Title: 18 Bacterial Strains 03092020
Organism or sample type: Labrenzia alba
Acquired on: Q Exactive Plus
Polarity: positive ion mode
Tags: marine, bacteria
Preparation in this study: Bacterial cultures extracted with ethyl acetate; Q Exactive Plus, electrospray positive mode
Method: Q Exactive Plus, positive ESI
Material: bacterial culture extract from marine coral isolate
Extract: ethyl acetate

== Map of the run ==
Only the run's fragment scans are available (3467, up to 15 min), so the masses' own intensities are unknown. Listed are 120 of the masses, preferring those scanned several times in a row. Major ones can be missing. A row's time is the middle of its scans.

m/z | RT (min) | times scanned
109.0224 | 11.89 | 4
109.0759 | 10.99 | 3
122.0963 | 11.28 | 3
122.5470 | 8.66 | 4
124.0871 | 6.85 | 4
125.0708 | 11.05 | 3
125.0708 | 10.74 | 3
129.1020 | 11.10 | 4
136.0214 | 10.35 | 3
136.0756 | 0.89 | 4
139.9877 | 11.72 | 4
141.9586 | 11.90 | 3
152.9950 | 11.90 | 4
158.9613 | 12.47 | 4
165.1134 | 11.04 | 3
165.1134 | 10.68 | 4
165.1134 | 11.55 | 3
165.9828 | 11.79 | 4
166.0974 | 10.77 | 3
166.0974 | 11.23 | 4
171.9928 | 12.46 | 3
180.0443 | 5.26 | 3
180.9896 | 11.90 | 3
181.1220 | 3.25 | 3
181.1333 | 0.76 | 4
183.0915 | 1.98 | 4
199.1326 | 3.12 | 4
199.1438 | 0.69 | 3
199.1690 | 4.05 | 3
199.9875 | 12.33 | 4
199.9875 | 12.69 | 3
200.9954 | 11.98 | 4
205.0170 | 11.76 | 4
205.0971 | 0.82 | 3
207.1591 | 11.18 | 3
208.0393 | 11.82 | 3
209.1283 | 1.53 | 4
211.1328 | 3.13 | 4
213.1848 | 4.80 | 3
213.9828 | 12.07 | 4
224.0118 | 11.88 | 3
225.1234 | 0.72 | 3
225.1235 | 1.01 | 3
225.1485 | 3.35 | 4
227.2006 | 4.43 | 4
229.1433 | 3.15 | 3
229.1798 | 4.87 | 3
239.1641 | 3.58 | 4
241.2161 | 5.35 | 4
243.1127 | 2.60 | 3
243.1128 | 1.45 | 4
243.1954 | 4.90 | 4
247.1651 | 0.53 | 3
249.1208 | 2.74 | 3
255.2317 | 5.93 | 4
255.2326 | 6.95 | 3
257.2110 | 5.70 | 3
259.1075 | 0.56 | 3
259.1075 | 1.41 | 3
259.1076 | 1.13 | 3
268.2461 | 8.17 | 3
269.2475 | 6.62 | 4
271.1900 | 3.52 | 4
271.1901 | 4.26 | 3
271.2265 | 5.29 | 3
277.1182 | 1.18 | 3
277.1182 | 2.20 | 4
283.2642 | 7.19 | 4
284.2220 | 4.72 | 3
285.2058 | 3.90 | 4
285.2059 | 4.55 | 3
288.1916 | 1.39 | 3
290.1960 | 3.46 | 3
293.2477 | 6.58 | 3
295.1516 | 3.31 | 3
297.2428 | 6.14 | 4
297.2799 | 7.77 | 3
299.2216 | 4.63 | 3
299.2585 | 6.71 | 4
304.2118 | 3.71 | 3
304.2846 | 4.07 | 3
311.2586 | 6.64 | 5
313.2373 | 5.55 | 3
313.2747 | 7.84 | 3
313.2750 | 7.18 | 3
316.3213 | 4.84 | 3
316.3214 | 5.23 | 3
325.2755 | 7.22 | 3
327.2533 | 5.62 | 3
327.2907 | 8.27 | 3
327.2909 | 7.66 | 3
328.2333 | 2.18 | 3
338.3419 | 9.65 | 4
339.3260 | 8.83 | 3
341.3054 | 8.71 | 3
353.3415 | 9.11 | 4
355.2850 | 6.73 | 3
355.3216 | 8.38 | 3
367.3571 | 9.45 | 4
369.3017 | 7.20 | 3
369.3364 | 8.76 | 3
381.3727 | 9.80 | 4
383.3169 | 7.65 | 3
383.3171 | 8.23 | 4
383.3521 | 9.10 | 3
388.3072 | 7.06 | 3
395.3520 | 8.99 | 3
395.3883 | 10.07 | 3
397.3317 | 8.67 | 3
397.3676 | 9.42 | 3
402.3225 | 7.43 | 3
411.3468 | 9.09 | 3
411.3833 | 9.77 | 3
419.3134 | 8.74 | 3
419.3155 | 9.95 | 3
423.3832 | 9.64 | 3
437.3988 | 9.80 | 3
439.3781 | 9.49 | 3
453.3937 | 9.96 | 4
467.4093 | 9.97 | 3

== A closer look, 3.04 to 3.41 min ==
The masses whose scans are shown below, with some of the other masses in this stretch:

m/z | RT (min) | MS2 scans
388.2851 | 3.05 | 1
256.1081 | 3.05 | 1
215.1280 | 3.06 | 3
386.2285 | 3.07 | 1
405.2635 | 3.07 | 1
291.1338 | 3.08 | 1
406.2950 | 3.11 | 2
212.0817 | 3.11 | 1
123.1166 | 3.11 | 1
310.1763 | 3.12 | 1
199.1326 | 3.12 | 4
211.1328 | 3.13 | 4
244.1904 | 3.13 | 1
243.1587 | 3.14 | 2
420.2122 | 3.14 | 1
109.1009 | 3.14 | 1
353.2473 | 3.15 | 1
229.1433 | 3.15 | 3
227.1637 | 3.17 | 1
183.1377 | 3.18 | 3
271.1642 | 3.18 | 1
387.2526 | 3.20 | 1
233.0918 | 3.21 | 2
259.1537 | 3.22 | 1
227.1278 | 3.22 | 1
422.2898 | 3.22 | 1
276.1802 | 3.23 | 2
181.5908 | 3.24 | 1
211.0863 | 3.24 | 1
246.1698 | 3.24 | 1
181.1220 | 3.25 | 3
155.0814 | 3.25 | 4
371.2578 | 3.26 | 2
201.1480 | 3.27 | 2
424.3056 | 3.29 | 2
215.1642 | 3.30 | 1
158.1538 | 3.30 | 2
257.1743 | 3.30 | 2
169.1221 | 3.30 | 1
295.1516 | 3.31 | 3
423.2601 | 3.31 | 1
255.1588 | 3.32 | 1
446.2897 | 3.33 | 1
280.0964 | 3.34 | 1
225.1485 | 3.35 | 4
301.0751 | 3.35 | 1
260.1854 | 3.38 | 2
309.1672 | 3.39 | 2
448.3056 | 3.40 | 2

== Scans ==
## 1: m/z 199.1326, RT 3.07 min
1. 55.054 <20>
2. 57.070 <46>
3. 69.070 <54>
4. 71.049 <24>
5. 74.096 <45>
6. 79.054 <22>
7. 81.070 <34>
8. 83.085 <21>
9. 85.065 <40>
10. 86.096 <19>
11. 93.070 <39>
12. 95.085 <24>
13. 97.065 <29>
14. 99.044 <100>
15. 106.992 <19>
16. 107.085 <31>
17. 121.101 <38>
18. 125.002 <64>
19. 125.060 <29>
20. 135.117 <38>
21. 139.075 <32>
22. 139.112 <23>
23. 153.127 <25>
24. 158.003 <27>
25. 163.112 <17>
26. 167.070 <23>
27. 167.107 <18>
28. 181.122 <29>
Mass differences fit H2O to 181.122, CH2O2 to 153.127, C2H4O2 to 139.112, CH2O2 + H2O to 135.117. Small ions: 153.127 C10H17O+, 135.117 C10H15+, 121.101 C9H13+, 107.085 C8H11+, 99.044 C5H7O2+, 97.065 C6H9O+, 95.085 C7H11+, 93.070 C7H9+, 85.065 C5H9O+, 83.085 C6H11+, 81.070 C6H9+, 79.054 C6H7+, 74.096 C4H12N+, 71.049 C4H7O+, 69.070 C5H9+, 57.070 C4H9+, 55.054 C4H7+.

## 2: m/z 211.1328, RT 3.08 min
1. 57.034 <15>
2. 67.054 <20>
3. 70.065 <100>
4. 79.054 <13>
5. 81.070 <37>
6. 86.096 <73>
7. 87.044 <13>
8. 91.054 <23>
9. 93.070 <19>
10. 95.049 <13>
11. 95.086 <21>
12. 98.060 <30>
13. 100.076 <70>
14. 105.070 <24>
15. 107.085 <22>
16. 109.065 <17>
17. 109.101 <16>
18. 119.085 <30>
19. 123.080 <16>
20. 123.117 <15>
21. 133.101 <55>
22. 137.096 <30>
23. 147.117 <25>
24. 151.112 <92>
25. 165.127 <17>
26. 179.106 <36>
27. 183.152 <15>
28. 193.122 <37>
Mass differences fit H2O to 193.122, CH4O to 179.106, C2H4O2 to 151.112, CH2O2 + H2O to 147.117. Small ions: 151.112 C10H15O+, 147.117 C11H15+, 133.101 C10H13+, 123.117 C9H15+, 119.085 C9H11+, 109.101 C8H13+, 107.085 C8H11+, 105.070 C8H9+, 95.086 C7H11+, 95.049 C6H7O+, 93.070 C7H9+, 91.054 C7H7+, 87.044 C4H7O2+, 86.096 C5H12N+, 81.070 C6H9+, 79.054 C6H7+, 67.054 C5H7+, 57.034 C3H5O+. Often a marker: 91.054 (benzyl or tropylium), 86.096 (leucine or isoleucine immonium); isomers are possible.

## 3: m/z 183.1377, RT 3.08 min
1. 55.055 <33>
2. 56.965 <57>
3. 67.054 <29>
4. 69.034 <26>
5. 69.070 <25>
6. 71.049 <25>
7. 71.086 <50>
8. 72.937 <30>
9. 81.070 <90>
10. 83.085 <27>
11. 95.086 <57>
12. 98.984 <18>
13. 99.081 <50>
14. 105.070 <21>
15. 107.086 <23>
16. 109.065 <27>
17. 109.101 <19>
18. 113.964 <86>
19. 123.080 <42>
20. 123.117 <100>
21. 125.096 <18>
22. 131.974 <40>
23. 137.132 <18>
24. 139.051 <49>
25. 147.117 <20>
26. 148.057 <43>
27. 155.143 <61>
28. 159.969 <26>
Composition C11H19O2+; not identified further.
Peaks:
- 155.143 = C10H19O+ (CO lost)
- 147.117 = C11H15+ (2 H2O lost)
- 137.132 = C10H17+ (CH2O2 lost)
- 125.096 = C8H13O+ (C3H6O lost)
- 123.117 = C9H15+ (C2H4O2 lost)
- 123.080 = C8H11O+ (C3H8O lost)
- 109.101 = C8H13+ (C3H6O2 lost)
- 109.065 = C7H9O+ (C4H10O lost)
- 107.086 = C8H11+ (C3H8O2 lost)
- 105.070 = C8H9+
- 99.081 = C6H11O+ (C5H8O lost)
- 95.086 = C7H11+ (C4H8O2 lost)
- 83.085 = C6H11+ (C5H8O2 lost)
- 81.070 = C6H9+ (C5H10O2 lost)
- 71.086 = C5H11+ (C6H8O2 lost)
- 71.049 = C4H7O+ (C7H12O lost)
- 69.070 = C5H9+ (C6H10O2 lost)
- 69.034 = C4H5O+ (C7H14O lost)
- 67.054 = C5H7+ (C6H12O2 lost)
- 55.055 = C4H7+ (C7H12O2 lost)

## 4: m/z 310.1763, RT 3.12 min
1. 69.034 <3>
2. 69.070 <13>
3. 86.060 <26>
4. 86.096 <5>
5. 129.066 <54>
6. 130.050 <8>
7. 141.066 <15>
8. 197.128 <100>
Best ion formula, uncertain: C15H24N3O4+. Class: Carboxylic acids and derivatives.
Peaks:
- 197.128 = C10H17N2O2+ (C5H7NO2 lost)
- 141.066 = C6H9N2O2+ (C9H15NO2 lost)
- 130.050 = C5H8NO3+ (C10H16N2O lost)
- 129.066 = C5H9N2O2+ (C10H15NO2 lost)
- 86.096 = C5H12N+
- 86.060 = C4H8NO+
- 69.070 = C5H9+

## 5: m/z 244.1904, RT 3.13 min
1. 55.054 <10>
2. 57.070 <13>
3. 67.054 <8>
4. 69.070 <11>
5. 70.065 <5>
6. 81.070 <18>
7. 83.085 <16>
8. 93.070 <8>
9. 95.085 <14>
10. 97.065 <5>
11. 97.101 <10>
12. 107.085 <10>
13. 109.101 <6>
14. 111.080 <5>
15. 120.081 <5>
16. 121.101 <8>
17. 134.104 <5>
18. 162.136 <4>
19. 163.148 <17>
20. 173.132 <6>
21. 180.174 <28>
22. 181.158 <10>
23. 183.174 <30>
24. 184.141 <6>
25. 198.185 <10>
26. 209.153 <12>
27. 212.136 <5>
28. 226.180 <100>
Composition C13H26NO3+; not identified further. Class: Fatty Acyls.
Peaks:
- 226.180 = C13H24NO2+ (H2O lost)
- 209.153 = C13H21O2+ (H2O + NH3 lost)
- 198.185 = C12H24NO+ (CH2O2 lost)
- 183.174 = C12H23O+ (CH3NO2 lost)
- 181.158 = C12H21O+ (CH5NO2 lost)
- 180.174 = C12H22N+ (CH2O2 + H2O lost)
- 173.132 = C13H17+
- 163.148 = C12H19+
- 121.101 = C9H13+
- 120.081 = C8H10N+
- 111.080 = C7H11O+ (C6H15NO2 lost)
- 109.101 = C8H13+ (C5H13NO3 lost)
- 107.085 = C8H11+
- 97.101 = C7H13+ (C6H13NO3 lost)
- 97.065 = C6H9O+ (C7H17NO2 lost)
- 95.085 = C7H11+ (C6H15NO3 lost)
- 93.070 = C7H9+
- 83.085 = C6H11+ (C7H15NO3 lost)
- 81.070 = C6H9+ (C7H17NO3 lost)
- 70.065 = C4H8N+ (C9H18O3 lost)
- 69.070 = C5H9+ (C8H17NO3 lost)
- 67.054 = C5H7+ (C8H19NO3 lost)
- 57.070 = C4H9+ (C9H17NO3 lost)
- 55.054 = C4H7+ (C9H19NO3 lost)

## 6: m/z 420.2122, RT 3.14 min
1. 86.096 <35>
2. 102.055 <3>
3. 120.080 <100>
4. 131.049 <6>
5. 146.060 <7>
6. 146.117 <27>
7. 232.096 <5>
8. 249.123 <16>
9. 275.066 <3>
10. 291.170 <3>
Small ions: 120.080 C8H10N+, 86.096 C5H12N+. Often a marker: 120.080 (phenylalanine immonium), 86.096 (leucine or isoleucine immonium); isomers are possible. Candidate ion formulas, none certain: C21H30N3O6+ 0.20.

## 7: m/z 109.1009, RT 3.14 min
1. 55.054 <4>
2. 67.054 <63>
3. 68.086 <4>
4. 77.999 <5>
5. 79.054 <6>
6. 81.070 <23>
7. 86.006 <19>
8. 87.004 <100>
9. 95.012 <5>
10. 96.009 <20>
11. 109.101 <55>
Composition C8H13+; not identified further.

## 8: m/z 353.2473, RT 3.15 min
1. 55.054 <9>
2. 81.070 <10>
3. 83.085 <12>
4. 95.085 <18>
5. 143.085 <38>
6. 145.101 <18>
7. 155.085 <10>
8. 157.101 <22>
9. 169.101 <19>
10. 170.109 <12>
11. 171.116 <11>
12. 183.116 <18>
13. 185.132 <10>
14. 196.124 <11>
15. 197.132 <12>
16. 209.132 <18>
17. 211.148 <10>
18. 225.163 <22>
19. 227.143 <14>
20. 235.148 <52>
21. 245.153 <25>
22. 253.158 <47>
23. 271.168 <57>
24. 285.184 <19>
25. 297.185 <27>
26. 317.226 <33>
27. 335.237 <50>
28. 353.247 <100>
Composition C24H33O2+; not identified further. Class: Steroids and steroid derivatives.
Peaks:
- 353.247 = precursor
- 335.237 = C24H31O+ (H2O lost)
- 317.226 = C24H29+ (2 H2O lost)
- 297.185 = C20H25O2+ (C4H8 lost)
- 285.184 = C19H25O2+ (C5H8 lost)
- 271.168 = C18H23O2+ (C6H10 lost)
- 253.158 = C18H21O+ (C6H12O lost)
- 245.153 = C16H21O2+ (C8H12 lost)
- 235.148 = C18H19+ (C6H14O2 lost)
- 227.143 = C16H19O+ (C8H14O lost)
- 225.163 = C17H21+ (C7H12O2 lost)
- 211.148 = C16H19+ (C8H14O2 lost)
- 209.132 = C16H17+ (C8H16O2 lost)
- 197.132 = C15H17+ (C9H16O2 lost)
- 196.124 = C15H16+•
- 185.132 = C14H17+ (C10H16O2 lost)
- 183.116 = C14H15+ (C10H18O2 lost)
- 171.116 = C13H15+ (C11H18O2 lost)
- 170.109 = C13H14+•
- 169.101 = C13H13+ (C11H20O2 lost)
- 157.101 = C12H13+ (C12H20O2 lost)
- 155.085 = C12H11+ (C12H22O2 lost)
- 145.101 = C11H13+
- 143.085 = C11H11+
- 95.085 = C7H11+
- 83.085 = C6H11+
- 81.070 = C6H9+
- 55.054 = C4H7+

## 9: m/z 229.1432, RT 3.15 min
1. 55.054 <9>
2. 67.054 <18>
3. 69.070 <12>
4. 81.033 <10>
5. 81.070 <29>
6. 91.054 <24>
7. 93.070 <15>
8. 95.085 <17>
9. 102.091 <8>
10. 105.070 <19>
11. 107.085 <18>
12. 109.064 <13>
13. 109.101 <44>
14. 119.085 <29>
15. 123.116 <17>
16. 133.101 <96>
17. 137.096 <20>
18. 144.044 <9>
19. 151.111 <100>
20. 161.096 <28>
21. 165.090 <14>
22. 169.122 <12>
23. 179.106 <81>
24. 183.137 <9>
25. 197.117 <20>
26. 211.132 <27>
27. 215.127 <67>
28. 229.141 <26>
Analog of 10-Methoxy-10-oxodecanoic acid (COC(=O)CCCCCCCCC(=O)O); mass difference +12.0000, +C. Ion C12H21O4+, neutral C12H20O4. Treat the relationship as a lead only.
Peaks:
- 229.141 = precursor
- 215.127 = C11H19O4+ (CH2 lost)
- 197.117 = C11H17O3+ (CH4O lost)
- 183.137 = C11H19O2+ (CH2O2 lost)
- 179.106 = C11H15O2+
- 161.096 = C11H13O+
- 151.111 = C10H15O+ (C2H6O3 lost)
- 133.101 = C10H13+
- 123.116 = C9H15+ (C3H6O4 lost)
- 119.085 = C9H11+
- 109.101 = C8H13+ (C4H8O4 lost)
- 109.064 = C7H9O+ (C5H12O3 lost)
- 107.085 = C8H11+ (C4H10O4 lost)
- 105.070 = C8H9+
- 95.085 = C7H11+ (C5H10O4 lost)
- 93.070 = C7H9+ (C5H12O4 lost)
- 91.054 = C7H7+
- 81.070 = C6H9+ (C6H12O4 lost)
- 81.033 = C5H5O+ (C7H16O3 lost)
- 69.070 = C5H9+ (C7H12O4 lost)
- 67.054 = C5H7+ (C7H14O4 lost)
- 55.054 = C4H7+ (C8H14O4 lost)

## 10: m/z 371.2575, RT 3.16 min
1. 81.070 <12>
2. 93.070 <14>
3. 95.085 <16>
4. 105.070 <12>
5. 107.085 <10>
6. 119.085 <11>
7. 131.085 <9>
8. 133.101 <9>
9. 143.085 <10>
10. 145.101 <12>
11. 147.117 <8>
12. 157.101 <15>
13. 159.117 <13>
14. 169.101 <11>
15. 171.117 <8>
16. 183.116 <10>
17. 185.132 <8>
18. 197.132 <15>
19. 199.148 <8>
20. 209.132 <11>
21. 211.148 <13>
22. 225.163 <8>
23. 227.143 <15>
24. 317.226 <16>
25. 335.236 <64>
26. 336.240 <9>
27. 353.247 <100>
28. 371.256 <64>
Composition C24H35O3+; not identified further. Class: Steroids and steroid derivatives.
Peaks:
- 371.256 = precursor
- 353.247 = C24H33O2+ (H2O lost)
- 335.236 = C24H31O+ (2 H2O lost)
- 317.226 = C24H29+ (3 H2O lost)
- 227.143 = C16H19O+ (C8H16O2 lost)
- 225.163 = C17H21+ (C7H14O3 lost)
- 211.148 = C16H19+ (C8H16O3 lost)
- 209.132 = C16H17+ (C8H18O3 lost)
- 199.148 = C15H19+ (C9H16O3 lost)
- 197.132 = C15H17+ (C9H18O3 lost)
- 185.132 = C14H17+ (C10H18O3 lost)
- 183.116 = C14H15+ (C10H20O3 lost)
- 171.117 = C13H15+
- 169.101 = C13H13+
- 159.117 = C12H15+
- 157.101 = C12H13+
- 147.117 = C11H15+
- 145.101 = C11H13+
- 143.085 = C11H11+
- 133.101 = C10H13+
- 131.085 = C10H11+
- 119.085 = C9H11+
- 107.085 = C8H11+
- 105.070 = C8H9+
- 95.085 = C7H11+
- 93.070 = C7H9+
- 81.070 = C6H9+

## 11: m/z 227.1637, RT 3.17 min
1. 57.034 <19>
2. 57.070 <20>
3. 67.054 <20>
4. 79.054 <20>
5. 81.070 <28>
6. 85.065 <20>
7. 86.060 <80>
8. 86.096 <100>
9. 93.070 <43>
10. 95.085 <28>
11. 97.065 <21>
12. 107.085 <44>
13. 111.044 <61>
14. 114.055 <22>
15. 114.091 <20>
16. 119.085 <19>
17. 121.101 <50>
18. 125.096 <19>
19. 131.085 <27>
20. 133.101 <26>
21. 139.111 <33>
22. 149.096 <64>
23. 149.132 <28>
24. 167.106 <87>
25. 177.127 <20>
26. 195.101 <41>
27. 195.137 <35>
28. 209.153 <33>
Mass differences fit H2O to 209.153, CH4O to 195.137. Small ions: 149.132 C11H17+, 121.101 C9H13+, 107.085 C8H11+, 95.085 C7H11+, 93.070 C7H9+, 81.070 C6H9+, 79.054 C6H7+, 67.054 C5H7+, 57.070 C4H9+, 57.034 C3H5O+.

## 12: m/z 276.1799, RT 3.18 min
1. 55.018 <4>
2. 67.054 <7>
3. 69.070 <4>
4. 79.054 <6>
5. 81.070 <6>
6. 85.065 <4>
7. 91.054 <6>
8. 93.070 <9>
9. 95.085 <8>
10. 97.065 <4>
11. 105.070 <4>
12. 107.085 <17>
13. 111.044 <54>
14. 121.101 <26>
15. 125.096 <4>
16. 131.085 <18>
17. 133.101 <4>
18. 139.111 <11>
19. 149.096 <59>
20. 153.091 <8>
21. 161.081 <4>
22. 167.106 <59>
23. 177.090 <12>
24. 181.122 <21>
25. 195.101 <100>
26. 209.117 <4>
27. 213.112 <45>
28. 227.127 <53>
Likely formula C13H22O5 ([M+NH4]+, ion C13H26NO5+).
Peaks:
- 227.127 = C12H19O4+
- 213.112 = C11H17O4+
- 209.117 = C12H17O3+
- 195.101 = C11H15O3+
- 181.122 = C11H17O2+
- 177.090 = C11H13O2+
- 167.106 = C10H15O2+
- 161.081 = C7H13O4+ (C6H13NO lost)
- 149.096 = C10H13O+
- 139.111 = C9H15O+ (C4H11NO4 lost)
- 131.085 = C10H11+
- 125.096 = C8H13O+ (C5H13NO4 lost)
- 121.101 = C9H13+
- 111.044 = C6H7O2+
- 107.085 = C8H11+
- 95.085 = C7H11+ (C6H15NO5 lost)
- 93.070 = C7H9+
- 91.054 = C7H7+
- 85.065 = C5H9O+ (C8H17NO4 lost)
- 81.070 = C6H9+ (C7H17NO5 lost)
- 79.054 = C6H7+
- 69.070 = C5H9+
- 67.054 = C5H7+
Candidates for C13H22O5 [M+NH4]+, with the chance of each:
- dimethyl 4-oxoundecanedioate, COC(=O)CCCCCCC(=O)CCC(=O)OC (43%)
- dimethyl 6-oxoundecanedioate, COC(=O)CCCCC(=O)CCCCC(=O)OC (9%)
- dimethyl 5-oxoundecanedioate, COC(=O)CCCCCC(=O)CCCC(=O)OC (6%)
- dimethyl 2-(4-oxobutyl)heptanedioate, COC(=O)CCCCC(CCCC=O)C(=O)OC (6%)
- other (36%)

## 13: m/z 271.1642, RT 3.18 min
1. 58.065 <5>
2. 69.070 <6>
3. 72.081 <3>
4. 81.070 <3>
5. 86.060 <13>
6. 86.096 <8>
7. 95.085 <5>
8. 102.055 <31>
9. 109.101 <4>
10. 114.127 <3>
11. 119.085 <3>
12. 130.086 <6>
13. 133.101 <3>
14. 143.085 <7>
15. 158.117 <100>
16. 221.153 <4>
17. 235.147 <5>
Small ions: 102.055 C4H8NO2+, 95.085 C7H11+, 86.096 C5H12N+, 86.060 C4H8NO+, 69.070 C5H9+. Candidate ion formulas, none certain: C13H23N2O4+ 0.15.

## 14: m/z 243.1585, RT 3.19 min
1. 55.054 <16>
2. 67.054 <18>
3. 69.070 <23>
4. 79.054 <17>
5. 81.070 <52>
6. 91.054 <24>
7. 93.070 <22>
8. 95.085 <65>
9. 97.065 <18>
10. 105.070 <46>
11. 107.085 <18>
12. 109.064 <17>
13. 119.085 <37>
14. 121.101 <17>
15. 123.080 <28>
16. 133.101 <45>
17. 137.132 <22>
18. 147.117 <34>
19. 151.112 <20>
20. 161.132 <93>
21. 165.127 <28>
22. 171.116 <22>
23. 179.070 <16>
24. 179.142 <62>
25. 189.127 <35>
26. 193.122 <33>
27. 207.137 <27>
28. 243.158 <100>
Likely formula C13H22O4 ([M+H]+, ion C13H23O4+). Class: Fatty Acyls.
Peaks:
- 243.158 = precursor
- 207.137 = C13H19O2+ (2 H2O lost)
- 193.122 = C12H17O2+
- 189.127 = C13H17O+ (3 H2O lost)
- 179.142 = C12H19O+ (CH2O2 + H2O lost)
- 171.116 = C13H15+
- 165.127 = C11H17O+ (C2H6O3 lost)
- 161.132 = C12H17+
- 151.112 = C10H15O+ (C3H8O3 lost)
- 147.117 = C11H15+
- 137.132 = C10H17+ (C3H6O4 lost)
- 133.101 = C10H13+
- 123.080 = C8H11O+ (C5H12O3 lost)
- 121.101 = C9H13+ (C4H10O4 lost)
- 119.085 = C9H11+
- 109.064 = C7H9O+ (C6H14O3 lost)
- 107.085 = C8H11+ (C5H12O4 lost)
- 105.070 = C8H9+
- 97.065 = C6H9O+ (C7H14O3 lost)
- 95.085 = C7H11+ (C6H12O4 lost)
- 93.070 = C7H9+ (C6H14O4 lost)
- 91.054 = C7H7+
- 81.070 = C6H9+ (C7H14O4 lost)
- 79.054 = C6H7+ (C7H16O4 lost)
- 69.070 = C5H9+ (C8H14O4 lost)
- 67.054 = C5H7+ (C8H16O4 lost)
- 55.054 = C4H7+ (C9H16O4 lost)

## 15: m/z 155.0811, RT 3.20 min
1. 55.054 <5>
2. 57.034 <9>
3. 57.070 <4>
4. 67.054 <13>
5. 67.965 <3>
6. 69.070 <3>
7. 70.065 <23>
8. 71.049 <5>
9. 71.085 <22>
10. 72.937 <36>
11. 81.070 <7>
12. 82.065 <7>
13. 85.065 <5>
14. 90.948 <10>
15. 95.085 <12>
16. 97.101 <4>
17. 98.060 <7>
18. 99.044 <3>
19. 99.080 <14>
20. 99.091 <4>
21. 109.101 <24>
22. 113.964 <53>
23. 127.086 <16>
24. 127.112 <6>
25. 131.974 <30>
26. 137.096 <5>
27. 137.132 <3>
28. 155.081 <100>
Composition C7H11N2O2+; not identified further.

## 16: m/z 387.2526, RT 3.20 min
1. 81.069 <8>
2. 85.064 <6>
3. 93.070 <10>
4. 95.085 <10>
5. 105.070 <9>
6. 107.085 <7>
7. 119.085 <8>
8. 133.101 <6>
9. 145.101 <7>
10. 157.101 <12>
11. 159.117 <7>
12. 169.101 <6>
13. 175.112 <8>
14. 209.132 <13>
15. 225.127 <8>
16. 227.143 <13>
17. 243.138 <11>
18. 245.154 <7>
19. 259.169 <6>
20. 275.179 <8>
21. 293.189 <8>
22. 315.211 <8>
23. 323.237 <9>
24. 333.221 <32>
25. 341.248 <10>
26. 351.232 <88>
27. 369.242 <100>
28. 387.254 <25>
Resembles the [M+H]+ spectrum of a known compound (CC(CCC(=O)O)C1CCC2C3C(=O)CC4CC(=O)CCC4(C)C3CCC12C, m/z 389.2686); the precursor differs by -H2. So [M+H]+ of C24H34O4. The formula is firmer than the structure.
Peaks:
- 387.254 = precursor
- 369.242 = C24H33O3+ (H2O lost)
- 351.232 = C24H31O2+ (2 H2O lost)
- 333.221 = C24H29O+ (3 H2O lost)
- 315.211 = C24H27+
- 293.189 = C21H25O+
- 275.179 = C21H23+
- 227.143 = C16H19O+ (C8H16O3 lost)
- 225.127 = C16H17O+ (C8H18O3 lost)
- 209.132 = C16H17+ (C8H18O4 lost)
- 175.112 = C12H15O+
- 169.101 = C13H13+
- 159.117 = C12H15+
- 157.101 = C12H13+
- 145.101 = C11H13+
- 133.101 = C10H13+
- 119.085 = C9H11+
- 107.085 = C8H11+
- 105.070 = C8H9+
- 95.085 = C7H11+
- 93.070 = C7H9+

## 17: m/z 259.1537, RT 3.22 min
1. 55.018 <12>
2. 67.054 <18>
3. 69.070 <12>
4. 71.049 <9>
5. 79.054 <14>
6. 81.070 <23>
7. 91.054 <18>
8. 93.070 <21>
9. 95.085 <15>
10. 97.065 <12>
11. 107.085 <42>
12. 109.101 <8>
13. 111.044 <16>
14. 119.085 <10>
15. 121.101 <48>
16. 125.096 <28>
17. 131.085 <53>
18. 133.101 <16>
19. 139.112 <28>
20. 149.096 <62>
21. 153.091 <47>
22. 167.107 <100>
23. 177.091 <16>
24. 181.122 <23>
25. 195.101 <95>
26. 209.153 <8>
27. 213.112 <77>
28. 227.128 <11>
Appears at about the same time as scan 12, and together they fit one molecule, C13H22O5, as [M+NH4]+ there and [M+H]+ here. The ion is then C13H23O5+.
Peaks:
- 227.128 = C12H19O4+ (CH4O lost)
- 213.112 = C11H17O4+ (C2H6O lost)
- 195.101 = C11H15O3+
- 181.122 = C11H17O2+ (C2H6O3 lost)
- 177.091 = C11H13O2+
- 167.107 = C10H15O2+ (C3H8O3 lost)
- 153.091 = C9H13O2+ (C4H10O3 lost)
- 149.096 = C10H13O+
- 139.112 = C9H15O+ (C4H8O4 lost)
- 133.101 = C10H13+
- 131.085 = C10H11+
- 125.096 = C8H13O+ (C5H10O4 lost)
- 121.101 = C9H13+ (C4H10O5 lost)
- 119.085 = C9H11+
- 111.044 = C6H7O2+ (C7H16O3 lost)
- 109.101 = C8H13+ (C5H10O5 lost)
- 107.085 = C8H11+ (C5H12O5 lost)
- 97.065 = C6H9O+ (C7H14O4 lost)
- 95.085 = C7H11+ (C6H12O5 lost)
- 93.070 = C7H9+ (C6H14O5 lost)
- 91.054 = C7H7+
- 81.070 = C6H9+ (C7H14O5 lost)
- 79.054 = C6H7+ (C7H16O5 lost)
- 71.049 = C4H7O+ (C9H16O4 lost)
- 69.070 = C5H9+ (C8H14O5 lost)
- 67.054 = C5H7+ (C8H16O5 lost)
- 55.018 = C3H3O+
Candidates for C13H22O5 [M+H]+, with the chance of each:
- dimethyl 4-oxoundecanedioate, COC(=O)CCCCCCC(=O)CCC(=O)OC (13%)
- other (87%)

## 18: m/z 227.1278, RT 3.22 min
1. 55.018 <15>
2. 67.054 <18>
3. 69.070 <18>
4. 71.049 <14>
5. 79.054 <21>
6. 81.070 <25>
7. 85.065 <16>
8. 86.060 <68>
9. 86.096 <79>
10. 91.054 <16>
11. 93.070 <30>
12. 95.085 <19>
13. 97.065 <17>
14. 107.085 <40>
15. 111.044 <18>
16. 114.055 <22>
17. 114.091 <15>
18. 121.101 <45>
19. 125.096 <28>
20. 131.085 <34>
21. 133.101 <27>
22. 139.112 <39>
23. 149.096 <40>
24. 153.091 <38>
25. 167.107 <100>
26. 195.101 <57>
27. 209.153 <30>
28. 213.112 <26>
Mass differences fit CH4O to 195.101, C2H4O2 to 167.107, C5H8O4 to 95.085, C6H10O4 to 81.070. Small ions: 149.096 C10H13O+, 133.101 C10H13+, 121.101 C9H13+, 107.085 C8H11+, 97.065 C6H9O+, 95.085 C7H11+, 93.070 C7H9+, 91.054 C7H7+, 86.096 C5H12N+, 81.070 C6H9+, 79.054 C6H7+, 71.049 C4H7O+, 69.070 C5H9+, 67.054 C5H7+, 55.018 C3H3O+. Often a marker: 91.054 (benzyl or tropylium), 86.096 (leucine or isoleucine immonium); isomers are possible.

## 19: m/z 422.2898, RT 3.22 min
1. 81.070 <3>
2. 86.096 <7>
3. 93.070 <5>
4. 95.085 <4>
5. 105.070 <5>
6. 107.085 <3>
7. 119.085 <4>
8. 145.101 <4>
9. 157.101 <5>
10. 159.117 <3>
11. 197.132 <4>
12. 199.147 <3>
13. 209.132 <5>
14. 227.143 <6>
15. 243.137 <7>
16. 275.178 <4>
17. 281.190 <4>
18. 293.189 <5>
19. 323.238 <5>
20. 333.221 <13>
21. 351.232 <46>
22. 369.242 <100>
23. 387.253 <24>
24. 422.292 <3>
Best ion formula, uncertain: C24H40NO5+. Class: Steroids and steroid derivatives.
Peaks:
- 422.292 = precursor
- 387.253 = C24H35O4+ (H2O + NH3 lost)
- 369.242 = C24H33O3+ (2 H2O + NH3 lost)
- 351.232 = C24H31O2+
- 333.221 = C24H29O+
- 323.238 = C23H31O+
- 293.189 = C21H25O+
- 227.143 = C16H19O+
- 209.132 = C16H17+
- 157.101 = C12H13+
- 145.101 = C11H13+
- 105.070 = C8H9+
- 93.070 = C7H9+
Candidates for C24H36O5 [M+NH4]+, with the chance of each:
- 12alpha-hydroxy-3,7-diketocholanic acid, CC(CCC(=O)O)C1CCC2C3C(=O)CC4CC(=O)CCC4(C)C3CC(O)C12C (24%)
- CC(CCC(=O)O)C1CCC2C3CC(=O)C4CC(=O)CCC4(C)C3CC(O)C12C (4%)
- other (72%)

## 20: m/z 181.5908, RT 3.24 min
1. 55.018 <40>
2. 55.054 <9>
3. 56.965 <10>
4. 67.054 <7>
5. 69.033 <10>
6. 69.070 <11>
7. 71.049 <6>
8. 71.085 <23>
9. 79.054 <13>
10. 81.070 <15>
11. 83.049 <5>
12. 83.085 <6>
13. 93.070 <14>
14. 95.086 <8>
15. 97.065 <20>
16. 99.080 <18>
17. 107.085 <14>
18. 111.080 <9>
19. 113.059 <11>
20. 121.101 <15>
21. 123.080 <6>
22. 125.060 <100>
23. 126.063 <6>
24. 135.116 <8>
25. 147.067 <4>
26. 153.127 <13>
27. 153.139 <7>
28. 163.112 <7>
Unknown.

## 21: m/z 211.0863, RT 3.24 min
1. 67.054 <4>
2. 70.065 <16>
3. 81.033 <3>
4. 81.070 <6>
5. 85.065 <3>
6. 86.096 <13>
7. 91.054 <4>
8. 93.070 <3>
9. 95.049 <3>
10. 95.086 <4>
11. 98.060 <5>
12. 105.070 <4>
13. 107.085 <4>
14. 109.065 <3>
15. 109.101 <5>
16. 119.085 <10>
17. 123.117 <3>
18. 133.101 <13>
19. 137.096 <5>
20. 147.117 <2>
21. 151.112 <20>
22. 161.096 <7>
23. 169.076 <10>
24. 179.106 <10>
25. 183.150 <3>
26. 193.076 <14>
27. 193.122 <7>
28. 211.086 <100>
Composition C13H11N2O+; not identified further.

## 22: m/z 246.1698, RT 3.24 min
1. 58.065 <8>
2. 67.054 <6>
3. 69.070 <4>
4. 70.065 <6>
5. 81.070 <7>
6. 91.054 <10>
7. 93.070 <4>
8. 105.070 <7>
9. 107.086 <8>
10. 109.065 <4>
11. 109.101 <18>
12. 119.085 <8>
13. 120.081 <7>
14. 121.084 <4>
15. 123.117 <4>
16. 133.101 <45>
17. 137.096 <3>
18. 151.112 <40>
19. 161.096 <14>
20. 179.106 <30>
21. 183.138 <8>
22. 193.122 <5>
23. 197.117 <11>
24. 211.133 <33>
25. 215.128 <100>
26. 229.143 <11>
Composition C12H24NO4+; not identified further.
Peaks:
- 229.143 = C12H21O4+ (NH3 lost)
- 215.128 = C11H19O4+ (CH5N lost)
- 211.133 = C12H19O3+ (H2O + NH3 lost)
- 197.117 = C11H17O3+
- 193.122 = C12H17O2+ (2 H2O + NH3 lost)
- 183.138 = C11H19O2+ (CH5NO2 lost)
- 179.106 = C11H15O2+
- 161.096 = C11H13O+
- 151.112 = C10H15O+
- 133.101 = C10H13+
- 123.117 = C9H15+ (C3H9NO4 lost)
- 119.085 = C9H11+
- 109.101 = C8H13+ (C4H11NO4 lost)
- 107.086 = C8H11+
- 105.070 = C8H9+
- 93.070 = C7H9+
- 91.054 = C7H7+
- 81.070 = C6H9+ (C6H15NO4 lost)
- 67.054 = C5H7+ (C7H17NO4 lost)

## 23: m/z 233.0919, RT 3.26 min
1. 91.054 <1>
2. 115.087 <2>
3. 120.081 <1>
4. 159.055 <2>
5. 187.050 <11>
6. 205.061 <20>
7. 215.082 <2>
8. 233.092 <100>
C12H12N2O3, seen as [M+H]+; assigned to nalidixic acid, CCn1cc(C(=O)O)c(=O)c2ccc(C)nc21. Class: Diazanaphthalenes.
Peaks:
- 233.092 = precursor
- 215.082 = C12H11N2O2+ (H2O lost)
- 205.061 = C10H9N2O3+ (C2H4 lost)
- 187.050 = C10H7N2O2+ (C2H6O lost)
- 159.055 = C9H7N2O+ (C3H6O2 lost)
- 120.081 = C8H10N+ (C4H3NO3 lost)
Candidates for C12H12N2O3 [M+H]+, with the chance of each:
- nalidixic acid, CCn1cc(C(=O)O)c(=O)c2ccc(C)nc21 (93%)
- other (7%)

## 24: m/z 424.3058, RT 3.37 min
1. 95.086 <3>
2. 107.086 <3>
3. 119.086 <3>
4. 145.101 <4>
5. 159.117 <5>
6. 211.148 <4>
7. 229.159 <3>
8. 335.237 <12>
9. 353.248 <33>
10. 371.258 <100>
[M+NH4]+ of C24H38O5. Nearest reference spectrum 3-Dehydrocholic acid, CC(CCC(=O)O)C1CCC2C3C(O)CC4CC(=O)CCC4(C)C3CC(O)C12C; the fit is partial, so an isomer is as likely. (Lipids and lipid-like molecules / Steroids and steroid derivatives).
Peaks:
- 371.258 = C24H35O3+ (2 H2O + NH3 lost)
- 353.248 = C24H33O2+
- 335.237 = C24H31O+
- 211.148 = C16H19+
- 159.117 = C12H15+
- 145.101 = C11H13+
- 119.086 = C9H11+
- 107.086 = C8H11+
- 95.086 = C7H11+

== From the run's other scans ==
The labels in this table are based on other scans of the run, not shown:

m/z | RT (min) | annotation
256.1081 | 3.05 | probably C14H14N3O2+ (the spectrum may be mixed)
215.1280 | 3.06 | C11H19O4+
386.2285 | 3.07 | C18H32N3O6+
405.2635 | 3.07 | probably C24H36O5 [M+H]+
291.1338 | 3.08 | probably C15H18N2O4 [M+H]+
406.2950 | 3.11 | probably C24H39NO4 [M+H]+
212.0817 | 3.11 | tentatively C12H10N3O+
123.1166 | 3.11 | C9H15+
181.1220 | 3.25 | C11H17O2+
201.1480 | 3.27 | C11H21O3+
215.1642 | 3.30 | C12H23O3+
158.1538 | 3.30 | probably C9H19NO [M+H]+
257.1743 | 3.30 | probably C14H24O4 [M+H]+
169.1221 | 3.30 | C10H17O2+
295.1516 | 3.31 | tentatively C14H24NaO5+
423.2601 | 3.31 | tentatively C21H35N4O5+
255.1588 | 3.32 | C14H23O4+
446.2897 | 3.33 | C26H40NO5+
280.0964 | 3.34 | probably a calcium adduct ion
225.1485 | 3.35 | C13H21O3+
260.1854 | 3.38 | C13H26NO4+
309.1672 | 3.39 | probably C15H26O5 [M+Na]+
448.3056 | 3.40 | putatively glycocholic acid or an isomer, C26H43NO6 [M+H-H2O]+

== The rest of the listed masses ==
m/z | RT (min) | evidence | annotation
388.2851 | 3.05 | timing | probably [M+H-H2O]+ of the molecule that gives 406.2950 (C24H39NO4)
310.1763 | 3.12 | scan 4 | tentatively C15H24N3O4+
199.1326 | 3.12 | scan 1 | unknown
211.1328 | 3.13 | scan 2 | unknown
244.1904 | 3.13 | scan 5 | C13H26NO3+
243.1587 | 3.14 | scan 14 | probably C13H22O4 [M+H]+
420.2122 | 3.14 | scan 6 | unknown
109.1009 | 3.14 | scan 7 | probably C8H13+
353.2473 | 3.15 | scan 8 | C24H33O2+
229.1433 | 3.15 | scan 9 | C12H21O4+
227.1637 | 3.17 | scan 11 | unknown
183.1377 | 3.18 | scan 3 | C11H19O2+
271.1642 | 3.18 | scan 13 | unknown
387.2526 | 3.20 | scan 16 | probably C24H34O4 [M+H]+
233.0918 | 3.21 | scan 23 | nalidixic acid, C12H12N2O3 [M+H]+
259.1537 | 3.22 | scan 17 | probably C13H22O5 [M+H]+
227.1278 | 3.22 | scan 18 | unknown
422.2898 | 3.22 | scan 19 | tentatively C24H40NO5+
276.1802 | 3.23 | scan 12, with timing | probably [M+NH4]+ of the molecule that gives 259.1537 (C13H22O5)
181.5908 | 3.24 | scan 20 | unknown
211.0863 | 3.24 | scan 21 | probably C13H11N2O+
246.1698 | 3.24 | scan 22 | C12H24NO4+
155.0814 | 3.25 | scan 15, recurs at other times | probably C7H11N2O2+ (perhaps background, or a peak's tail)
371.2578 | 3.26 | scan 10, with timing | probably [M+H-2H2O]+ of the molecule that gives 424.3056 (tentatively 3-Dehydrocholic acid or an isomer)
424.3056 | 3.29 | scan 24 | tentatively 3-Dehydrocholic acid or an isomer, C24H38O5 [M+NH4]+
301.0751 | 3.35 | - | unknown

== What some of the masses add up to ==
- At 3.11 min, 2 masses probably come from one molecule, C24H39NO4: 406.2950 [M+H]+ and 388.2851 [M+H-H2O]+.
- At 3.22 min, 2 masses probably come from one molecule, C13H22O5: 259.1537 [M+H]+ and 276.1802 [M+NH4]+.
- At 3.29 min, 2 masses probably come from one molecule, tentatively 3-Dehydrocholic acid or an isomer (C24H38O5): 424.3056 [M+NH4]+ and 371.2578 [M+H-2H2O]+.